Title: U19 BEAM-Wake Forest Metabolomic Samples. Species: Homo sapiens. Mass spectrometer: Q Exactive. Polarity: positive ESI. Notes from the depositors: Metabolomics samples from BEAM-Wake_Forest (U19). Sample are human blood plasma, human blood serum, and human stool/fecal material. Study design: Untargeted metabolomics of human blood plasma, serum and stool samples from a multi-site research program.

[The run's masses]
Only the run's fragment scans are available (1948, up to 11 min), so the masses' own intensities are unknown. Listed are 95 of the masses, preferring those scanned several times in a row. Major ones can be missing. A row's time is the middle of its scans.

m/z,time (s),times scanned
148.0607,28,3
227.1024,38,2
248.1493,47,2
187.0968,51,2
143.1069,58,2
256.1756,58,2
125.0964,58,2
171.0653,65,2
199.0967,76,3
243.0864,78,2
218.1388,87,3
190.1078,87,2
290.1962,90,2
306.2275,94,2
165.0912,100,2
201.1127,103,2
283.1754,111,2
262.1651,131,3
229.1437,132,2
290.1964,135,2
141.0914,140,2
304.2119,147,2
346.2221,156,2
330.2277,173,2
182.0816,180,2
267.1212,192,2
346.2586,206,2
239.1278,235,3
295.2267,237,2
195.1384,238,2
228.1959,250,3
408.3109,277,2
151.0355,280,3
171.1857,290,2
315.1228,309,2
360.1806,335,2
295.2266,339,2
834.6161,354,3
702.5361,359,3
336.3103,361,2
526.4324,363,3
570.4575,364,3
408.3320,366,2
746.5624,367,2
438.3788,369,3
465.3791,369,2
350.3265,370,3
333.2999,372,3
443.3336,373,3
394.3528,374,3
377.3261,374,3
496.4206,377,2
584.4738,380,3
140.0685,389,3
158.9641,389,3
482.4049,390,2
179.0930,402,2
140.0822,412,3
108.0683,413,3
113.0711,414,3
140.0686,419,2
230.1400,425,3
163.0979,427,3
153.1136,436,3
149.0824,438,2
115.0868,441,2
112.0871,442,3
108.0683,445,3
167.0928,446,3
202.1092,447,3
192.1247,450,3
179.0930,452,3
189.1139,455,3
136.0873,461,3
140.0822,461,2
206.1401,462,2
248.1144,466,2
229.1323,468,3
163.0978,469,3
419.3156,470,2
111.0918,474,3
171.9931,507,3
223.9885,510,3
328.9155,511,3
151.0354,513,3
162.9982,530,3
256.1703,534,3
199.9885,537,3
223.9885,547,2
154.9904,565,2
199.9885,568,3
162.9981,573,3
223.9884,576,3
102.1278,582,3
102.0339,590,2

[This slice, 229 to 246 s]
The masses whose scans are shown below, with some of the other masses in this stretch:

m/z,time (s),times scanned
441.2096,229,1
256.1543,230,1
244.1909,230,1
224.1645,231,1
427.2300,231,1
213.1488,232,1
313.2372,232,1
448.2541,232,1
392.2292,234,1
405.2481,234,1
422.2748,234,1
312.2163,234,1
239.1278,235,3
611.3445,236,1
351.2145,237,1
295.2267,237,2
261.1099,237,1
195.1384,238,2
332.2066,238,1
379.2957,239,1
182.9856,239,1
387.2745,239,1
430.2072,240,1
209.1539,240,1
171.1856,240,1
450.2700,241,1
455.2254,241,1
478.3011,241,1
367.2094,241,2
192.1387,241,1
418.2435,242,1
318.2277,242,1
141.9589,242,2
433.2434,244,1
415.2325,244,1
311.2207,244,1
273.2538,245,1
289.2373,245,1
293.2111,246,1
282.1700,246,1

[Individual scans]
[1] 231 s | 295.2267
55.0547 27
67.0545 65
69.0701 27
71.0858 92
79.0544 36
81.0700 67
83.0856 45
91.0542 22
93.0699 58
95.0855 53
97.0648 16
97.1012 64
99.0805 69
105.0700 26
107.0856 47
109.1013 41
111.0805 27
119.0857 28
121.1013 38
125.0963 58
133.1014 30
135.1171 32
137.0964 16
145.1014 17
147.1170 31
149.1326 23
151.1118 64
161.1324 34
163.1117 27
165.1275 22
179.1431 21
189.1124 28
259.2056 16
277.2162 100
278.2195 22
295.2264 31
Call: The ion is C18H31O3+.
Peak formulas, by exact mass: m/z 55.0547 C4H7+; m/z 67.0545 C5H7+; m/z 69.0701 C5H9+; m/z 71.0858 C5H11+; m/z 79.0544 C6H7+; m/z 81.0700 C6H9+; m/z 83.0856 C6H11+; m/z 91.0542 C7H7+; m/z 93.0699 C7H9+; m/z 95.0855 C7H11+; m/z 97.0648 C6H9O+; m/z 97.1012 C7H13+; m/z 99.0805 C6H11O+; m/z 105.0700 C8H9+; m/z 107.0856 C8H11+; m/z 109.1013 C8H13+; m/z 111.0805 C7H11O+; m/z 119.0857 C9H11+; m/z 121.1013 C9H13+; m/z 125.0963 C8H13O+; m/z 133.1014 C10H13+; m/z 135.1171 C10H15+; m/z 137.0964 C9H13O+; m/z 145.1014 C11H13+; m/z 147.1170 C11H15+; m/z 149.1326 C11H17+; m/z 151.1118 C10H15O+; m/z 161.1324 C12H17+; m/z 163.1117 C11H15O+; m/z 165.1275 C11H17O+; m/z 179.1431 C12H19O+; m/z 259.2056 C18H27O+ loss of 2 H2O; m/z 277.2162 C18H29O2+ loss of H2O; m/z 295.2264 C18H31O3+ precursor

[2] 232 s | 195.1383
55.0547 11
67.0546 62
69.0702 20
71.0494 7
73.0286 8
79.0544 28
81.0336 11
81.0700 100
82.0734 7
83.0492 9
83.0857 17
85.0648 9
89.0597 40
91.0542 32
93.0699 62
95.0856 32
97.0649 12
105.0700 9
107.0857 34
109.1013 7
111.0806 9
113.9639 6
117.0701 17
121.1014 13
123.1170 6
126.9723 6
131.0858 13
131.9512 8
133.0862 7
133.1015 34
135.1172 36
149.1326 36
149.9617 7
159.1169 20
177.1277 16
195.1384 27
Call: The ion is C12H19O2+.
Peak formulas, by exact mass: m/z 55.0547 C4H7+; m/z 67.0546 C5H7+; m/z 69.0702 C5H9+; m/z 71.0494 C4H7O+; m/z 73.0286 C3H5O2+; m/z 79.0544 C6H7+; m/z 81.0336 C5H5O+; m/z 81.0700 C6H9+; m/z 83.0492 C5H7O+; m/z 83.0857 C6H11+; m/z 85.0648 C5H9O+; m/z 91.0542 C7H7+; m/z 93.0699 C7H9+; m/z 95.0856 C7H11+; m/z 97.0649 C6H9O+ loss of C6H10O; m/z 105.0700 C8H9+ loss of C4H10O2; m/z 107.0857 C8H11+ loss of C4H8O2; m/z 109.1013 C8H13+ loss of C4H6O2; m/z 111.0806 C7H11O+ loss of C5H8O; m/z 117.0701 C9H9+; m/z 121.1014 C9H13+ loss of C3H6O2; m/z 123.1170 C9H15+ loss of C3H4O2; m/z 131.0858 C10H11+; m/z 133.1015 C10H13+ loss of C2H6O2; m/z 135.1172 C10H15+ loss of C2H4O2; m/z 149.1326 C11H17+ loss of CH2O2; m/z 159.1169 C12H15+ loss of 2 H2O; m/z 177.1277 C12H17O+ loss of H2O; m/z 195.1384 C12H19O2+ precursor

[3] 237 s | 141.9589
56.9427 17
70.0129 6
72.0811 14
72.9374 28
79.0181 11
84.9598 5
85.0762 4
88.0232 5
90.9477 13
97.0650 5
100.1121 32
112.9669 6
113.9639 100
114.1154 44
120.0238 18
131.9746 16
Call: Likely inorganic or metal-containing ion.

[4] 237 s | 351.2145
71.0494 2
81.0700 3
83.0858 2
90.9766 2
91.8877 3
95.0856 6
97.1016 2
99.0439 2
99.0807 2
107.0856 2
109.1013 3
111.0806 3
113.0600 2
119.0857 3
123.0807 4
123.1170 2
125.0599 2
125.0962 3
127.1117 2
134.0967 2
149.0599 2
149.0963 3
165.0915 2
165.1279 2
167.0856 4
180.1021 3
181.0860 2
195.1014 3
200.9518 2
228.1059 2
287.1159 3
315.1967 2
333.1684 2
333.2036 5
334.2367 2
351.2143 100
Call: Likely formula C18H32O5 ([M+Na]+, ion C18H32NaO5+). This ion alone may not settle the call.
Peak formulas, by exact mass: m/z 71.0494 C4H7O+; m/z 81.0700 C6H9+; m/z 83.0858 C6H11+; m/z 95.0856 C7H11+; m/z 97.1016 C7H13+; m/z 99.0439 C5H7O2+; m/z 99.0807 C6H11O+; m/z 107.0856 C8H11+; m/z 109.1013 C8H13+; m/z 111.0806 C7H11O+; m/z 113.0600 C6H9O2+; m/z 119.0857 C9H11+; m/z 123.0807 C8H11O+; m/z 123.1170 C9H15+; m/z 125.0599 C7H9O2+; m/z 125.0962 C8H13O+; m/z 127.1117 C8H15O+; m/z 149.0599 C9H9O2+; m/z 149.0963 C10H13O+; m/z 165.0915 C10H13O2+; m/z 165.1279 C11H17O+; m/z 167.0856 C13H11+; m/z 181.0860 C10H13O3+; m/z 195.1014 C11H15O3+; m/z 333.2036 C18H30NaO4+ loss of H2O; m/z 351.2143 C18H32NaO5+ precursor

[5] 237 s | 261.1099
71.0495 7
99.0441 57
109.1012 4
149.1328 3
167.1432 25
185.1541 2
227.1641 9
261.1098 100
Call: Likely formula C13H18O4 ([M+Na]+, ion C13H18NaO4+). Class: Benzene and substituted derivatives. This ion alone may not settle the call.
Peak formulas, by exact mass: m/z 71.0495 C4H7O+; m/z 99.0441 C5H7O2+; m/z 109.1012 C8H13+; m/z 149.1328 C11H17+; m/z 261.1098 C13H18NaO4+ precursor

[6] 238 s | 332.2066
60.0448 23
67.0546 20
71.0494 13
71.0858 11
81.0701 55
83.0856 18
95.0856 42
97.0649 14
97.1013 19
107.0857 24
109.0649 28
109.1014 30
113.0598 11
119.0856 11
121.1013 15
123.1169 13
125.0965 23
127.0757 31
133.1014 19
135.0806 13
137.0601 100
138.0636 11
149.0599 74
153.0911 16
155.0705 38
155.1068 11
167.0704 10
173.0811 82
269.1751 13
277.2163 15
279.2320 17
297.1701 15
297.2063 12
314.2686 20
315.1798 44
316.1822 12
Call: The ion is C16H30NO6+.
Peak formulas, by exact mass: m/z 67.0546 C5H7+; m/z 71.0494 C4H7O+; m/z 71.0858 C5H11+; m/z 81.0701 C6H9+; m/z 83.0856 C6H11+; m/z 95.0856 C7H11+; m/z 97.0649 C6H9O+; m/z 97.1013 C7H13+; m/z 107.0857 C8H11+; m/z 109.0649 C7H9O+; m/z 109.1014 C8H13+; m/z 113.0598 C6H9O2+; m/z 119.0856 C9H11+; m/z 121.1013 C9H13+; m/z 123.1169 C9H15+; m/z 125.0965 C8H13O+; m/z 127.0757 C7H11O2+; m/z 133.1014 C10H13+; m/z 135.0806 C9H11O+; m/z 137.0601 C8H9O2+; m/z 149.0599 C9H9O2+; m/z 153.0911 C9H13O2+; m/z 155.0705 C8H11O3+; m/z 155.1068 C9H15O2+; m/z 167.0704 C9H11O3+; m/z 173.0811 C8H13O4+; m/z 269.1751 C15H25O4+ loss of CH5NO2; m/z 297.1701 C16H25O5+ loss of H2O + NH3; m/z 315.1798 C16H27O6+ loss of NH3

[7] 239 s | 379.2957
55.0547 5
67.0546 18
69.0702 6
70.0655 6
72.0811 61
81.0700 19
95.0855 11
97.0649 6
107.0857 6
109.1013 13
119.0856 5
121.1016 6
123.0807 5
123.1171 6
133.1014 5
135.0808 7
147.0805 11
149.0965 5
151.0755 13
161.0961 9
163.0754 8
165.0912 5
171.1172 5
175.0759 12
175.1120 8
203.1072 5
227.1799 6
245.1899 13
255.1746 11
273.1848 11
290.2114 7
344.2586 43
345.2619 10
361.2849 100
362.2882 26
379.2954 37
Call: Likely formula C22H38N2O3 ([M+H]+, ion C22H39N2O3+).
Peak formulas, by exact mass: m/z 55.0547 C4H7+; m/z 67.0546 C5H7+; m/z 69.0702 C5H9+; m/z 70.0655 C4H8N+; m/z 72.0811 C4H10N+; m/z 81.0700 C6H9+; m/z 95.0855 C7H11+; m/z 97.0649 C6H9O+; m/z 107.0857 C8H11+; m/z 109.1013 C8H13+; m/z 119.0856 C9H11+; m/z 121.1016 C9H13+; m/z 123.0807 C8H11O+; m/z 123.1171 C9H15+; m/z 133.1014 C10H13+; m/z 135.0808 C9H11O+; m/z 147.0805 C10H11O+; m/z 149.0965 C10H13O+; m/z 151.0755 C9H11O2+; m/z 161.0961 C11H13O+; m/z 163.0754 C10H11O2+; m/z 165.0912 C10H13O2+; m/z 171.1172 C13H15+; m/z 175.0759 C11H11O2+; m/z 175.1120 C12H15O+; m/z 203.1072 C13H15O2+; m/z 245.1899 C17H25O+; m/z 290.2114 C18H28NO2+ loss of C4H11NO; m/z 344.2586 C22H34NO2+ loss of H2O + NH3; m/z 361.2849 C22H37N2O2+ loss of H2O; m/z 379.2954 C22H39N2O3+ precursor

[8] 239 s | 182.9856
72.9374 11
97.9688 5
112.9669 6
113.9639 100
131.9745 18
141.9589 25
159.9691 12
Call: Likely inorganic or metal-containing ion.

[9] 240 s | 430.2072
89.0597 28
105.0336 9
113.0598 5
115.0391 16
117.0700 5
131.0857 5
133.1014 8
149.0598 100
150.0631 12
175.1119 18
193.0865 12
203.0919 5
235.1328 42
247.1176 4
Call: Likely formula C20H28O9 ([M+NH4]+, ion C20H32NO9+). Class: Benzene and substituted derivatives.
Ranked candidates for C20H28O9 [M+NH4]+: O=C(CCCC(=O)OCCOCCOC(=O)c1ccccc1)OCCOCCO (in silico), p=0.12; something else, p=0.88
Peak formulas, by exact mass: m/z 89.0597 C4H9O2+; m/z 105.0336 C7H5O+; m/z 113.0598 C6H9O2+; m/z 115.0391 C5H7O3+; m/z 117.0700 C9H9+; m/z 131.0857 C10H11+; m/z 133.1014 C10H13+; m/z 149.0598 C9H9O2+; m/z 175.1119 C12H15O+; m/z 193.0865 C11H13O3+; m/z 203.0919 C9H15O5+; m/z 235.1328 C14H19O3+; m/z 247.1176 C11H19O6+

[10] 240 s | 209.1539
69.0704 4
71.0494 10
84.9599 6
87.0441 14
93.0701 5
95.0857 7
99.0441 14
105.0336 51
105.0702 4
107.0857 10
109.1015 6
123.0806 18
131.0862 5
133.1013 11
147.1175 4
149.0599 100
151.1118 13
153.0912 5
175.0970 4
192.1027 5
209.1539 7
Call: Likely formula C13H20O2 ([M+H]+, ion C13H21O2+).
Ranked candidates for C13H20O2 [M+H]+: CC(=O)C=CC12OC1(C)CCCC2(C)C, p=0.12; CC1=CC(=O)CC(C)(C)C1C=CC(C)O, p=0.06; something else, p=0.82
Peak formulas, by exact mass: m/z 69.0704 C5H9+; m/z 71.0494 C4H7O+; m/z 87.0441 C4H7O2+; m/z 93.0701 C7H9+; m/z 95.0857 C7H11+; m/z 99.0441 C5H7O2+; m/z 105.0336 C7H5O+; m/z 105.0702 C8H9+; m/z 107.0857 C8H11+; m/z 109.1015 C8H13+; m/z 123.0806 C8H11O+ loss of C5H10O; m/z 131.0862 C10H11+; m/z 133.1013 C10H13+ loss of C3H8O2; m/z 147.1175 C11H15+ loss of C2H6O2; m/z 151.1118 C10H15O+ loss of C3H6O; m/z 153.0912 C9H13O2+ loss of C4H8; m/z 209.1539 C13H21O2+ precursor

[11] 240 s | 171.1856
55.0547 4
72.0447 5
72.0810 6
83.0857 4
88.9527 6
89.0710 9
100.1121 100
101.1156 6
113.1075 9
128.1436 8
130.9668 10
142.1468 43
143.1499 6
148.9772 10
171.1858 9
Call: Likely formula C10H22N2 ([M+H]+, ion C10H23N2+).
Ranked candidates for C10H22N2 [M+H]+: N,N,N',N'-tetraethylethene-1,2-diamine, CCN(C=CN(CC)CC)CC, p=0.17; something else, p=0.83
Peak formulas, by exact mass: m/z 55.0547 C4H7+; m/z 72.0810 C4H10N+ loss of C6H13N; m/z 83.0857 C6H11+ loss of C4H12N2; m/z 100.1121 C6H14N+ loss of C4H9N; m/z 113.1075 C6H13N2+ loss of C4H10; m/z 128.1436 C8H18N+ loss of C2H5N; m/z 171.1858 C10H23N2+ precursor

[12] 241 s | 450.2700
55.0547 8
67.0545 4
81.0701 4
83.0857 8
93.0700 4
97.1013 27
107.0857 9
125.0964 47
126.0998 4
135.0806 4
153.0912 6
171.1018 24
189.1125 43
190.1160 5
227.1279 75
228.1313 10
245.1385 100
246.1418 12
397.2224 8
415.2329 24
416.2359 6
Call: Tentative composition C21H40NO9+.
Peak formulas, by exact mass: m/z 55.0547 C4H7+; m/z 67.0545 C5H7+; m/z 81.0701 C6H9+; m/z 83.0857 C6H11+; m/z 93.0700 C7H9+; m/z 97.1013 C7H13+; m/z 107.0857 C8H11+; m/z 125.0964 C8H13O+; m/z 135.0806 C9H11O+; m/z 153.0912 C9H13O2+; m/z 171.1018 C9H15O3+; m/z 189.1125 C9H17O4+; m/z 227.1279 C12H19O4+; m/z 245.1385 C12H21O5+; m/z 397.2224 C21H33O7+ loss of 2 H2O + NH3; m/z 415.2329 C21H35O8+ loss of H2O + NH3

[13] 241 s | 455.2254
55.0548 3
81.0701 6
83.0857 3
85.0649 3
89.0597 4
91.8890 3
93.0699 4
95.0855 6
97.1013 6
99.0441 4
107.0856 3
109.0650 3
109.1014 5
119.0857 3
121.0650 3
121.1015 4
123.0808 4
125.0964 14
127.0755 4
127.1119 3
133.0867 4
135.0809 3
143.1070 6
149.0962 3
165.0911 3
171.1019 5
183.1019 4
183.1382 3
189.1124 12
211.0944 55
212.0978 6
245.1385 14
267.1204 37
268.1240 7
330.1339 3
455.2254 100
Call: Tentative composition C21H36NaO9+.
Peak formulas, by exact mass: m/z 55.0548 C4H7+; m/z 81.0701 C6H9+; m/z 83.0857 C6H11+; m/z 85.0649 C5H9O+; m/z 89.0597 C4H9O2+; m/z 93.0699 C7H9+; m/z 95.0855 C7H11+; m/z 97.1013 C7H13+; m/z 99.0441 C5H7O2+; m/z 107.0856 C8H11+; m/z 109.0650 C7H9O+; m/z 109.1014 C8H13+; m/z 119.0857 C9H11+; m/z 121.0650 C8H9O+; m/z 121.1015 C9H13+; m/z 123.0808 C8H11O+; m/z 125.0964 C8H13O+; m/z 127.0755 C7H11O2+; m/z 127.1119 C8H15O+; m/z 133.0867 C6H13O3+; m/z 135.0809 C9H11O+; m/z 143.1070 C8H15O2+; m/z 149.0962 C10H13O+; m/z 165.0911 C10H13O2+; m/z 171.1019 C9H15O3+; m/z 183.1019 C10H15O3+; m/z 183.1382 C11H19O2+; m/z 189.1124 C9H17O4+; m/z 211.0944 C9H16NaO4+; m/z 245.1385 C12H21O5+; m/z 267.1204 C12H20NaO5+; m/z 455.2254 C21H36NaO9+ precursor

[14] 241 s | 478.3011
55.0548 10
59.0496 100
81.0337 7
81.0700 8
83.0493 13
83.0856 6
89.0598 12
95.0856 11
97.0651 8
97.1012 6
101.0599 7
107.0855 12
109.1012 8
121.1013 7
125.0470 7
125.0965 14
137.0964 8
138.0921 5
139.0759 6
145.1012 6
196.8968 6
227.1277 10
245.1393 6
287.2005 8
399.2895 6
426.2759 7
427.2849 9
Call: Likely formula C23H40O9 ([M+NH4]+, ion C23H44NO9+). This scan alone may not settle the call.
Peak formulas, by exact mass: m/z 55.0548 C4H7+; m/z 59.0496 C3H7O+; m/z 81.0337 C5H5O+; m/z 81.0700 C6H9+; m/z 83.0493 C5H7O+; m/z 83.0856 C6H11+; m/z 89.0598 C4H9O2+; m/z 95.0856 C7H11+; m/z 97.0651 C6H9O+; m/z 97.1012 C7H13+; m/z 101.0599 C5H9O2+; m/z 107.0855 C8H11+; m/z 109.1012 C8H13+; m/z 121.1013 C9H13+; m/z 125.0965 C8H13O+; m/z 137.0964 C9H13O+; m/z 139.0759 C8H11O2+; m/z 145.1012 C11H13+; m/z 227.1277 C12H19O4+; m/z 245.1393 C12H21O5+

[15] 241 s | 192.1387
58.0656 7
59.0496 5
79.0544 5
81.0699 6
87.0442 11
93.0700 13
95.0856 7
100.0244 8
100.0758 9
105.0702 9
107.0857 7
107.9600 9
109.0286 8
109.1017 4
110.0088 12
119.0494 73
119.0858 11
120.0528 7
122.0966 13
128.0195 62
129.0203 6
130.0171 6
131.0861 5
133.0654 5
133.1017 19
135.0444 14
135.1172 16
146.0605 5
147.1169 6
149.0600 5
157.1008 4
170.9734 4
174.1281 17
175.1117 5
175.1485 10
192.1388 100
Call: Likely formula C12H17NO ([M+H]+, ion C12H18NO+).
Ranked candidates for C12H17NO [M+H]+: DEET, CCN(CC)C(=O)c1cccc(C)c1, p=0.28; N,N-diethyl-4-methylbenzamide, CCN(CC)C(=O)c1ccc(C)cc1, p=0.08; something else, p=0.64
Peak formulas, by exact mass: m/z 58.0656 C3H8N+; m/z 59.0496 C3H7O+; m/z 79.0544 C6H7+; m/z 81.0699 C6H9+; m/z 93.0700 C7H9+ loss of C5H9NO; m/z 95.0856 C7H11+ loss of C5H7NO; m/z 100.0758 C5H10NO+ loss of C7H8; m/z 105.0702 C8H9+ loss of C4H9NO; m/z 107.0857 C8H11+ loss of C4H7NO; m/z 109.1017 C8H13+ loss of C4H5NO; m/z 119.0494 C8H7O+ loss of C4H11N; m/z 119.0858 C9H11+ loss of C3H7NO; m/z 122.0966 C8H12N+ loss of C4H6O; m/z 131.0861 C10H11+ loss of C2H7NO; m/z 133.0654 C9H9O+ loss of C3H9N; m/z 133.1017 C10H13+ loss of C2H5NO; m/z 135.1172 C10H15+ loss of C2H3NO; m/z 147.1169 C11H15+ loss of CH3NO; m/z 157.1008 C12H13+ loss of H2O + NH3; m/z 174.1281 C12H16N+ loss of H2O; m/z 175.1117 C12H15O+ loss of NH3; m/z 192.1388 C12H18NO+ precursor

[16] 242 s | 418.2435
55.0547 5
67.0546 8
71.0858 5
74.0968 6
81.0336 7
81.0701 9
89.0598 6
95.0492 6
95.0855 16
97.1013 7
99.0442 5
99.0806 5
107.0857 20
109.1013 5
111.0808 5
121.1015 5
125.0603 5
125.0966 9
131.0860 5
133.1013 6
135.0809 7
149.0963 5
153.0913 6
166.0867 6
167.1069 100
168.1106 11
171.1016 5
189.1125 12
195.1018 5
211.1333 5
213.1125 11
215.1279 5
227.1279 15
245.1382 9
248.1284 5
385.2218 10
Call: Likely formula C20H32O8 ([M+NH4]+, ion C20H36NO8+).
Peak formulas, by exact mass: m/z 55.0547 C4H7+; m/z 67.0546 C5H7+; m/z 71.0858 C5H11+; m/z 81.0336 C5H5O+; m/z 81.0701 C6H9+; m/z 89.0598 C4H9O2+; m/z 95.0492 C6H7O+; m/z 95.0855 C7H11+; m/z 97.1013 C7H13+; m/z 99.0442 C5H7O2+; m/z 99.0806 C6H11O+; m/z 107.0857 C8H11+; m/z 109.1013 C8H13+; m/z 111.0808 C7H11O+; m/z 121.1015 C9H13+; m/z 125.0603 C7H9O2+; m/z 125.0966 C8H13O+; m/z 131.0860 C10H11+; m/z 133.1013 C10H13+; m/z 135.0809 C9H11O+; m/z 149.0963 C10H13O+; m/z 153.0913 C9H13O2+; m/z 166.0867 C9H12NO2+; m/z 167.1069 C10H15O2+; m/z 171.1016 C9H15O3+; m/z 189.1125 C9H17O4+; m/z 195.1018 C11H15O3+; m/z 211.1333 C12H19O3+; m/z 213.1125 C11H17O4+; m/z 215.1279 C11H19O4+; m/z 227.1279 C12H19O4+; m/z 245.1382 C12H21O5+

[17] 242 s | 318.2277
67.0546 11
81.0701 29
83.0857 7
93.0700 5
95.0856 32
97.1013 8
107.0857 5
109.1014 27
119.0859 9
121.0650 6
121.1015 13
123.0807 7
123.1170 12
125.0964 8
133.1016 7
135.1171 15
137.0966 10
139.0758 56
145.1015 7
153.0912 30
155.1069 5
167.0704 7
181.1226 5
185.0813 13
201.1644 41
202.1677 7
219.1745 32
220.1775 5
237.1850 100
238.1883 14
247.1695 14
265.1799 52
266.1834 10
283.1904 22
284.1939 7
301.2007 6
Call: The ion is C16H32NO5+.
Peak formulas, by exact mass: m/z 67.0546 C5H7+; m/z 81.0701 C6H9+; m/z 83.0857 C6H11+; m/z 93.0700 C7H9+; m/z 95.0856 C7H11+; m/z 97.1013 C7H13+; m/z 107.0857 C8H11+; m/z 109.1014 C8H13+; m/z 119.0859 C9H11+; m/z 121.0650 C8H9O+; m/z 121.1015 C9H13+; m/z 123.0807 C8H11O+; m/z 123.1170 C9H15+; m/z 125.0964 C8H13O+; m/z 133.1016 C10H13+; m/z 135.1171 C10H15+; m/z 137.0966 C9H13O+; m/z 139.0758 C8H11O2+; m/z 145.1015 C11H13+; m/z 153.0912 C9H13O2+; m/z 155.1069 C9H15O2+; m/z 167.0704 C9H11O3+; m/z 201.1644 C15H21+; m/z 219.1745 C15H23O+; m/z 237.1850 C15H25O2+; m/z 247.1695 C16H23O2+; m/z 265.1799 C16H25O3+ loss of 2 H2O + NH3; m/z 283.1904 C16H27O4+ loss of H2O + NH3; m/z 301.2007 C16H29O5+ loss of NH3

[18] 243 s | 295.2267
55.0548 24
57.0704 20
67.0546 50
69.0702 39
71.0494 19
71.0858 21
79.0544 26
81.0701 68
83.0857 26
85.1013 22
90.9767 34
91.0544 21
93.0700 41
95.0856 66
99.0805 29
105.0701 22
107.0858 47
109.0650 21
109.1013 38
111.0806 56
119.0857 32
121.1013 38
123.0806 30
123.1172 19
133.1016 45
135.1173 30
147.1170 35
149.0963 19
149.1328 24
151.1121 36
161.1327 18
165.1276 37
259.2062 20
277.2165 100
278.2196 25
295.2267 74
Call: The ion is C18H31O3+.
Peak formulas, by exact mass: m/z 55.0548 C4H7+; m/z 57.0704 C4H9+; m/z 67.0546 C5H7+; m/z 69.0702 C5H9+; m/z 71.0494 C4H7O+; m/z 71.0858 C5H11+; m/z 79.0544 C6H7+; m/z 81.0701 C6H9+; m/z 83.0857 C6H11+; m/z 85.1013 C6H13+; m/z 91.0544 C7H7+; m/z 93.0700 C7H9+; m/z 95.0856 C7H11+; m/z 99.0805 C6H11O+; m/z 105.0701 C8H9+; m/z 107.0858 C8H11+; m/z 109.0650 C7H9O+; m/z 109.1013 C8H13+; m/z 111.0806 C7H11O+; m/z 119.0857 C9H11+; m/z 121.1013 C9H13+; m/z 123.0806 C8H11O+; m/z 123.1172 C9H15+; m/z 133.1016 C10H13+; m/z 135.1173 C10H15+; m/z 147.1170 C11H15+; m/z 149.0963 C10H13O+; m/z 149.1328 C11H17+; m/z 151.1121 C10H15O+; m/z 161.1327 C12H17+; m/z 165.1276 C11H17O+; m/z 259.2062 C18H27O+ loss of 2 H2O; m/z 277.2165 C18H29O2+ loss of H2O; m/z 295.2267 C18H31O3+ precursor

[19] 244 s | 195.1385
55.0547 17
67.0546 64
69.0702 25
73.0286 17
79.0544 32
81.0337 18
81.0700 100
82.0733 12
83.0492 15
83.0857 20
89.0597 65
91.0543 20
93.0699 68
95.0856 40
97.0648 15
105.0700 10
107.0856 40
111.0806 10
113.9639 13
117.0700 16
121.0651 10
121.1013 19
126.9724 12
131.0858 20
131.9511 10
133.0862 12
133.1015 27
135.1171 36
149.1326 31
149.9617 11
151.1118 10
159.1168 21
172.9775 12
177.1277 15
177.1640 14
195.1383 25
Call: The ion is C12H19O2+.
Peak formulas, by exact mass: m/z 55.0547 C4H7+; m/z 67.0546 C5H7+; m/z 69.0702 C5H9+; m/z 73.0286 C3H5O2+; m/z 79.0544 C6H7+; m/z 81.0337 C5H5O+; m/z 81.0700 C6H9+; m/z 83.0492 C5H7O+; m/z 83.0857 C6H11+; m/z 91.0543 C7H7+; m/z 93.0699 C7H9+; m/z 95.0856 C7H11+; m/z 97.0648 C6H9O+ loss of C6H10O; m/z 105.0700 C8H9+ loss of C4H10O2; m/z 107.0856 C8H11+ loss of C4H8O2; m/z 111.0806 C7H11O+ loss of C5H8O; m/z 117.0700 C9H9+; m/z 121.0651 C8H9O+ loss of C4H10O; m/z 121.1013 C9H13+ loss of C3H6O2; m/z 131.0858 C10H11+; m/z 133.1015 C10H13+ loss of C2H6O2; m/z 135.1171 C10H15+ loss of C2H4O2; m/z 149.1326 C11H17+ loss of CH2O2; m/z 151.1118 C10H15O+ loss of C2H4O; m/z 159.1168 C12H15+ loss of 2 H2O; m/z 177.1277 C12H17O+ loss of H2O; m/z 195.1383 C12H19O2+ precursor

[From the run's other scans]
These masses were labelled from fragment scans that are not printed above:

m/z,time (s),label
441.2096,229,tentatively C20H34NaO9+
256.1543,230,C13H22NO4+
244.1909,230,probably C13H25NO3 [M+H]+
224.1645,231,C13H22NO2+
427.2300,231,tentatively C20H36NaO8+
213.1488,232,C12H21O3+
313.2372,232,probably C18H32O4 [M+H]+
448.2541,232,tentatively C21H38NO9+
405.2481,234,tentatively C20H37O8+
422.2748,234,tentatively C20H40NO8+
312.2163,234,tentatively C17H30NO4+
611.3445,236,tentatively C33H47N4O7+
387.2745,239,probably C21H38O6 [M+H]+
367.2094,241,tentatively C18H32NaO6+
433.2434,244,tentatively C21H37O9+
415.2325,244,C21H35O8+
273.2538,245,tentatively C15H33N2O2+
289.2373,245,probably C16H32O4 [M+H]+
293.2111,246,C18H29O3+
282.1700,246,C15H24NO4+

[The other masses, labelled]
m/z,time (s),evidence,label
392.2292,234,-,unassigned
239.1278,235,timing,probably [M+H]+ of the molecule that gives 261.1099 (C13H18O4)
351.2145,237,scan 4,probably C18H32O5 [M+Na]+
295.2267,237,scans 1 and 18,C18H31O3+
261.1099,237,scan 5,probably C13H18O4 [M+Na]+
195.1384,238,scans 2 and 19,C12H19O2+
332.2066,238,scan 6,C16H30NO6+
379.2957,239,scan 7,probably C22H38N2O3 [M+H]+
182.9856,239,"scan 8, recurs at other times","probably an inorganic or metal-containing ion (perhaps background, or a peak's tail)"
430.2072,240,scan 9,probably C20H28O9 [M+NH4]+
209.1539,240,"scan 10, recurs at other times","probably C13H20O2 [M+H]+ (perhaps background, or a peak's tail)"
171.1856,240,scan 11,probably C10H22N2 [M+H]+
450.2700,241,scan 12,tentatively C21H40NO9+
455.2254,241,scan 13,tentatively C21H36NaO9+
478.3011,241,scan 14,probably C23H40O9 [M+NH4]+
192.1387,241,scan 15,probably C12H17NO [M+H]+
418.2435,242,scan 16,probably C20H32O8 [M+NH4]+
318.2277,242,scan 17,C16H32NO5+
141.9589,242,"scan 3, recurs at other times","probably an inorganic or metal-containing ion (perhaps background, or a peak's tail)"
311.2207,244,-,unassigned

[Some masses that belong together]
- At 237 s, 2 masses probably come from one molecule, C13H18O4: 261.1099 [M+Na]+ and 239.1278 [M+H]+.